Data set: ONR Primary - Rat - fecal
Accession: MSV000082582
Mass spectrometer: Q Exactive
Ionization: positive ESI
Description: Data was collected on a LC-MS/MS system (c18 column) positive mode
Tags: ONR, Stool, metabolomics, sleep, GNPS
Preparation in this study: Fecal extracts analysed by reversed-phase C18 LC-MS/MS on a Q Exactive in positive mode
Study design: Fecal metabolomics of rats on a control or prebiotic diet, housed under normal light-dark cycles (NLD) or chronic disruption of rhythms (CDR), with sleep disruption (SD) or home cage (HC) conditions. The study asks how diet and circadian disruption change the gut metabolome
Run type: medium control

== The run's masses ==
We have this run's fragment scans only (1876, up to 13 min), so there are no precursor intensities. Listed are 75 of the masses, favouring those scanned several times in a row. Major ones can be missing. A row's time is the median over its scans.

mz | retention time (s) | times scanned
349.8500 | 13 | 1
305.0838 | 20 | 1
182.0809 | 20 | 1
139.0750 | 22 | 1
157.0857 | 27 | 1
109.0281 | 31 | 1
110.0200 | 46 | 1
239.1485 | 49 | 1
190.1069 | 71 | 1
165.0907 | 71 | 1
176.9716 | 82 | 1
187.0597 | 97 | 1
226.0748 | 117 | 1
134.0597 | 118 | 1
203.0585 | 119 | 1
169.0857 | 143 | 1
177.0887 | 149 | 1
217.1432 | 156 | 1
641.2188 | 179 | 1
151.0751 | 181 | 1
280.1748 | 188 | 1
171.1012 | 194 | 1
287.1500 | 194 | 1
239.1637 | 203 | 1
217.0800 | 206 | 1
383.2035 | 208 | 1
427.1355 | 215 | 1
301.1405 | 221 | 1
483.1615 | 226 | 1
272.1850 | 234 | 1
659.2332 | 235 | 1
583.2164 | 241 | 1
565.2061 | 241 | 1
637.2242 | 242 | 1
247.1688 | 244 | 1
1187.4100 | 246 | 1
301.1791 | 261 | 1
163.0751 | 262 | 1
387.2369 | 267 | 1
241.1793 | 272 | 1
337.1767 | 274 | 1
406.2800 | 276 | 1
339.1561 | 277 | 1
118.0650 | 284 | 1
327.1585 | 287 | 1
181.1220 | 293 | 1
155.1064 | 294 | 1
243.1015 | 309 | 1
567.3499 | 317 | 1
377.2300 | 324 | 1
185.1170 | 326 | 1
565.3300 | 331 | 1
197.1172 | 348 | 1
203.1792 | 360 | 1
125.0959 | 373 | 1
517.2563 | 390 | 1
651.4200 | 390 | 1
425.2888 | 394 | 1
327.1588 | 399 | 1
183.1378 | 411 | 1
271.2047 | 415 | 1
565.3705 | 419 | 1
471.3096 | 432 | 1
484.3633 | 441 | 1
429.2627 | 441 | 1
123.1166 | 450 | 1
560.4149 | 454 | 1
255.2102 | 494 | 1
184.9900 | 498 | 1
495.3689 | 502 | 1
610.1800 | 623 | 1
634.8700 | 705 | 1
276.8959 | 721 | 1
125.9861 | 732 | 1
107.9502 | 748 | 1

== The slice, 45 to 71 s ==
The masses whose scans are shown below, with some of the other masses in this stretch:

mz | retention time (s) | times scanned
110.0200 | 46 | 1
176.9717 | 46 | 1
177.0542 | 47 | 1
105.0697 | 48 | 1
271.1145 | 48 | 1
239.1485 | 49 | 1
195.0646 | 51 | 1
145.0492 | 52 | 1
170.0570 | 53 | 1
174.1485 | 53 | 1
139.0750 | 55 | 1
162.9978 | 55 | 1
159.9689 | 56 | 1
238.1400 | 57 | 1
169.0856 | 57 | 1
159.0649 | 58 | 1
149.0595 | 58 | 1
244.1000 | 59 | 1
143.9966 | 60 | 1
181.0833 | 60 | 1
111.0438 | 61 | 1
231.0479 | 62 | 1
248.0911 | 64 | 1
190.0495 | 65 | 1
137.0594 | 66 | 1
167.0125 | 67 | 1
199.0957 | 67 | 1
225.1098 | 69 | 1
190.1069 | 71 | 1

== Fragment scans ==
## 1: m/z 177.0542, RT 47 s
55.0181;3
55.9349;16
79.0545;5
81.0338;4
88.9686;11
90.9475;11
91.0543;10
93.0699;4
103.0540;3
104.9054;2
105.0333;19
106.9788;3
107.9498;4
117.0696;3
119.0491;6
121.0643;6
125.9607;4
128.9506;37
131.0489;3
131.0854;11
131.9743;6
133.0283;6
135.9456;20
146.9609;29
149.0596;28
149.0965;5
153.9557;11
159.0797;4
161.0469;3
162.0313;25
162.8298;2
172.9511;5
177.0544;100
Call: C10H9O3+; most likely C10H8O3 as [M+H]+. No structure assigned.

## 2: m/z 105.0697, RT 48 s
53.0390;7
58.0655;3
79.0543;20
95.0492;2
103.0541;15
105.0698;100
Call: Ion formula C8H9+; adduct and structure open. Estimated probability 1.00.
Fragment ions:
  105.0698 C8H9+ precursor
  79.0543 C6H7+ (C2H2 lost)
  53.0390 C4H5+ (C4H4 lost)

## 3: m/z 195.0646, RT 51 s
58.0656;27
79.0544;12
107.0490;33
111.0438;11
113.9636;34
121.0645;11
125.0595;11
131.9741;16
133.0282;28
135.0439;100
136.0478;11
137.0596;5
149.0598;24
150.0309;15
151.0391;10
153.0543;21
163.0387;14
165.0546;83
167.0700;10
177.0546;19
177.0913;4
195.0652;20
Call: C10H11O4+; most likely C10H10O4 as [M+H]+. No structure assigned. Estimated probability 0.79.
Fragment ions:
  195.0652 C10H11O4+ precursor
  177.0546 C10H9O3+ (H2O lost)
  167.0700 C9H11O3+ (CO lost)
  165.0546 C9H9O3+ (CH2O lost)
  163.0387 C9H7O3+ (CH4O lost)
  153.0543 C8H9O3+ (C2H2O lost)
  151.0391 C8H7O3+ (C2H4O lost)
  150.0309 C8H6O3+•
  149.0598 C9H9O2+ (CH2O2 lost)
  137.0596 C8H9O2+ (C2H2O2 lost)
  135.0439 C8H7O2+ (C2H4O2 lost)
  133.0282 C8H5O2+ (C2H6O2 lost)
  125.0595 C7H9O2+ (C3H2O2 lost)
  121.0645 C8H9O+ (C2H2O3 lost)
  111.0438 C6H7O2+ (C4H4O2 lost)
  107.0490 C7H7O+ (C3H4O3 lost)
  79.0544 C6H7+

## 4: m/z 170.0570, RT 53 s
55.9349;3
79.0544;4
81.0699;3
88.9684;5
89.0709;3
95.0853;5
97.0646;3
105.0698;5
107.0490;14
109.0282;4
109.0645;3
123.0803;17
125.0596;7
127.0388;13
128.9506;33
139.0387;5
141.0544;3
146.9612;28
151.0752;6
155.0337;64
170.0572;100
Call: Fragments with one fitting formula: 155.0337 C7H7O4+, 141.0544 C7H9O3+, 139.0387 C7H7O3+, 127.0388 C6H7O3+, 125.0596 C7H9O2+, 109.0645 C7H9O+, 109.0282 C6H5O2+, 107.0490 C7H7O+, 105.0698 C8H9+, 97.0646 C6H9O+, 79.0544 C6H7+.

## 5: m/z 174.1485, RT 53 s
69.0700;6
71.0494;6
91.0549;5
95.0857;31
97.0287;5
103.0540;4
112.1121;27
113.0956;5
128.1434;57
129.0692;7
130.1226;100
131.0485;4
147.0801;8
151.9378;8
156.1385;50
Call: C9H20NO2+; most likely C9H19NO2 as [M+H]+. No structure assigned. Estimated probability 0.80.
Fragment ions:
  156.1385 C9H18NO+ (H2O lost)
  130.1226 C7H16NO+ (C2H4O lost)
  128.1434 C8H18N+ (CH2O2 lost)
  113.0956 C7H13O+ (C2H7NO lost)
  112.1121 C7H14N+ (C2H6O2 lost)
  95.0857 C7H11+
  91.0549 C7H7+
  71.0494 C4H7O+
  69.0700 C5H9+

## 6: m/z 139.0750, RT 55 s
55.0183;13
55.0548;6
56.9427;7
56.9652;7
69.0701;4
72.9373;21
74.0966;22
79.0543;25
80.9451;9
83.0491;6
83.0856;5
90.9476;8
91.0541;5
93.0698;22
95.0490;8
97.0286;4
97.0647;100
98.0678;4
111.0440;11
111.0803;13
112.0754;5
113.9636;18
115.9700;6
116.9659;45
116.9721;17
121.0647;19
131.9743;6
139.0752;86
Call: Ion formula C8H11O2+; adduct and structure open. Estimated probability 0.98.
Fragment ions:
  139.0752 C8H11O2+ precursor
  121.0647 C8H9O+ (H2O lost)
  111.0803 C7H11O+ (CO lost)
  111.0440 C6H7O2+ (C2H4 lost)
  97.0647 C6H9O+ (C2H2O lost)
  97.0286 C5H5O2+ (C3H6 lost)
  95.0490 C6H7O+ (C2H4O lost)
  93.0698 C7H9+ (CH2O2 lost)
  91.0541 C7H7+ (CH4O2 lost)
  83.0856 C6H11+ (C2O2 lost)
  83.0491 C5H7O+ (C3H4O lost)
  79.0543 C6H7+ (C2H4O2 lost)
  69.0701 C5H9+ (C3H2O2 lost)
  55.0548 C4H7+ (C4H4O2 lost)
  55.0183 C3H3O+ (C5H8O lost)

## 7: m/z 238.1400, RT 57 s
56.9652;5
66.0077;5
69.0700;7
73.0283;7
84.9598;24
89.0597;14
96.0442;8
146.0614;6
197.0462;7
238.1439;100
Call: Fragments with one fitting formula: 89.0597 C4H9O2+, 73.0283 C3H5O2+, 69.0700 C5H9+.

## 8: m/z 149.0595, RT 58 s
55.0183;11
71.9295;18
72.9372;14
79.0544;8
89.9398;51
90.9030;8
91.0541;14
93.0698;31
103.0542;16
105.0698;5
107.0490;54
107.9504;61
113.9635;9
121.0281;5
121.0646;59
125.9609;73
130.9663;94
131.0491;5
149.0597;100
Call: Ion formula probably C9H9O2+.

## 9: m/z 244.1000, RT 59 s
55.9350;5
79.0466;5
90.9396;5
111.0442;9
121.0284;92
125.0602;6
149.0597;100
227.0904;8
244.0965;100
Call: Fragments with one fitting formula: 111.0442 C6H7O2+. Tentative formulas, best first: C11H18NO3S+ 0.49.

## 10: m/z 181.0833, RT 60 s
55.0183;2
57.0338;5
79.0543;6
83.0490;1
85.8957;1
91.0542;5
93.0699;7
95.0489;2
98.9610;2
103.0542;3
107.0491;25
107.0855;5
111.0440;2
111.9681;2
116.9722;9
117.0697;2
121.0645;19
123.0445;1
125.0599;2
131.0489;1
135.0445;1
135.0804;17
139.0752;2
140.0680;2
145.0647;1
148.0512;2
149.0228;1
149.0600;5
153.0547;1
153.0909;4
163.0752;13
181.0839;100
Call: Ion formula probably C8H14NaO3+. Estimated probability 0.78.
Fragment ions:
  181.0839 C8H14NaO3+ precursor
  139.0752 C8H11O2+
  125.0599 C7H9O2+
  121.0645 C8H9O+
  111.0440 C6H7O2+
  107.0855 C8H11+
  107.0491 C7H7O+
  103.0542 C8H7+
  95.0489 C6H7O+
  93.0699 C7H9+
  91.0542 C7H7+
  83.0490 C5H7O+ (C3H7NaO2 lost)
  79.0543 C6H7+
  57.0338 C3H5O+
  55.0183 C3H3O+

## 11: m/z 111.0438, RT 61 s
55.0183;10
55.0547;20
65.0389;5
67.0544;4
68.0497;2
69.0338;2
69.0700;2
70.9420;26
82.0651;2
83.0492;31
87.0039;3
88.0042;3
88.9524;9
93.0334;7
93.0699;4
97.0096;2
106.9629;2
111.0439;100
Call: Ion formula C6H7O2+; adduct and structure open. Estimated probability 1.00.
Fragment ions:
  111.0439 C6H7O2+ precursor
  93.0334 C6H5O+ (H2O lost)
  83.0492 C5H7O+ (CO lost)
  69.0338 C4H5O+ (C2H2O lost)
  67.0544 C5H7+ (CO2 lost)
  65.0389 C5H5+ (CH2O2 lost)
  55.0547 C4H7+ (C2O2 lost)
  55.0183 C3H3O+ (C3H4O lost)

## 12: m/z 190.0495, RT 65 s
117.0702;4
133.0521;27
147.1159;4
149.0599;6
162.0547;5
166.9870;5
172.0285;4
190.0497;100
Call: C10H8NO3+; most likely C10H7NO3 as [M+H]+. No structure assigned. Estimated probability 0.98.
Structure candidates for C10H7NO3 [M+H]+, most likely first:
  Kynurenic acid, O=C(O)c1cc(=O)c2ccccc2[nH]1, p=35%
  O=Cc1c2[nH]c3cccc(c13)OCO2, p=5%
  other, p=60%
Fragment ions:
  190.0497 C10H8NO3+ precursor
  162.0547 C9H8NO2+ (CO lost)
  133.0521 C8H7NO+•

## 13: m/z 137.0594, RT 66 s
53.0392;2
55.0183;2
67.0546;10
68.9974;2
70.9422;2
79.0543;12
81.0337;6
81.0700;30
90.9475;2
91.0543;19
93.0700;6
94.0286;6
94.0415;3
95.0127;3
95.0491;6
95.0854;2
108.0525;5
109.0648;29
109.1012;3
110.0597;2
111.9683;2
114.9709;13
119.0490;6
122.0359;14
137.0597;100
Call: Ion formula C8H9O2+; adduct and structure open. Estimated probability 1.00.
Fragment ions:
  137.0597 C8H9O2+ precursor
  122.0359 C7H6O2+•
  119.0490 C8H7O+ (H2O lost)
  109.0648 C7H9O+ (CO lost)
  95.0491 C6H7O+ (C2H2O lost)
  95.0127 C5H3O2+ (C3H6 lost)
  93.0700 C7H9+ (CO2 lost)
  91.0543 C7H7+ (CH2O2 lost)
  81.0700 C6H9+ (C2O2 lost)
  81.0337 C5H5O+ (C3H4O lost)
  79.0543 C6H7+ (C2H2O2 lost)
  68.9974 C3HO2+ (C5H8 lost)
  67.0546 C5H7+ (C3H2O2 lost)
  55.0183 C3H3O+ (C5H6O lost)
  53.0392 C4H5+ (C4H4O2 lost)

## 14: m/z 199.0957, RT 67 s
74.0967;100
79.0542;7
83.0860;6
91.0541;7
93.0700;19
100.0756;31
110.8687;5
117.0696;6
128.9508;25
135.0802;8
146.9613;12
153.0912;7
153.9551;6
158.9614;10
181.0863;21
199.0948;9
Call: Ion formula probably C10H15O4+. A better scan would help confirm this. Much of the strong signal is not assigned to this ion.

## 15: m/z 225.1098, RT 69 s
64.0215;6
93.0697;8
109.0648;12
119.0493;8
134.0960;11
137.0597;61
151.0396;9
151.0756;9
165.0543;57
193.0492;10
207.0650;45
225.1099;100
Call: Fragments with one fitting formula: 151.0756 C9H11O2+, 134.0960 C9H12N+.

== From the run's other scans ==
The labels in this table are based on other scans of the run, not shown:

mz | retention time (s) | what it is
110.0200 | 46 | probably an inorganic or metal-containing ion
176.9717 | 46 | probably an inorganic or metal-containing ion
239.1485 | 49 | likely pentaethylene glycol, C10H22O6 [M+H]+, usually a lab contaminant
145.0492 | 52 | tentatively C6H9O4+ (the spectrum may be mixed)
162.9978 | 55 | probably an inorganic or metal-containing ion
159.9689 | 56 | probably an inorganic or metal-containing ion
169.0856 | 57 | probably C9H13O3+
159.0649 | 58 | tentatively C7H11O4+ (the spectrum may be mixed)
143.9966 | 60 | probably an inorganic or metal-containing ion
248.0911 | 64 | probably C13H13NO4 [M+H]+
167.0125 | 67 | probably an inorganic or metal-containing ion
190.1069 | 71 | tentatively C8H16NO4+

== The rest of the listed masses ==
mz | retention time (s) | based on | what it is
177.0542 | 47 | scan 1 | probably C10H8O3 [M+H]+
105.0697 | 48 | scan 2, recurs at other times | C8H9+ (perhaps background, or a peak's tail)
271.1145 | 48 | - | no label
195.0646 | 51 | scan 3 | probably C10H10O4 [M+H]+
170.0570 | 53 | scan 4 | no label
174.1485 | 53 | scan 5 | probably C9H19NO2 [M+H]+
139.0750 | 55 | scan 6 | C8H11O2+
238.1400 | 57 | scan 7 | no label
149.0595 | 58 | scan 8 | tentatively C9H9O2+
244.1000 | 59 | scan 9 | no label
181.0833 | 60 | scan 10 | tentatively C8H14NaO3+
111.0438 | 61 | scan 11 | C6H7O2+
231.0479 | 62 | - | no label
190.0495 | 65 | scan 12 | probably C10H7NO3 [M+H]+
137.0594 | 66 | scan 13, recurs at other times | C8H9O2+ (perhaps background, or a peak's tail)
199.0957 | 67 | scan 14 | tentatively C10H15O4+ (the spectrum may be mixed)
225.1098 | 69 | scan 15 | no label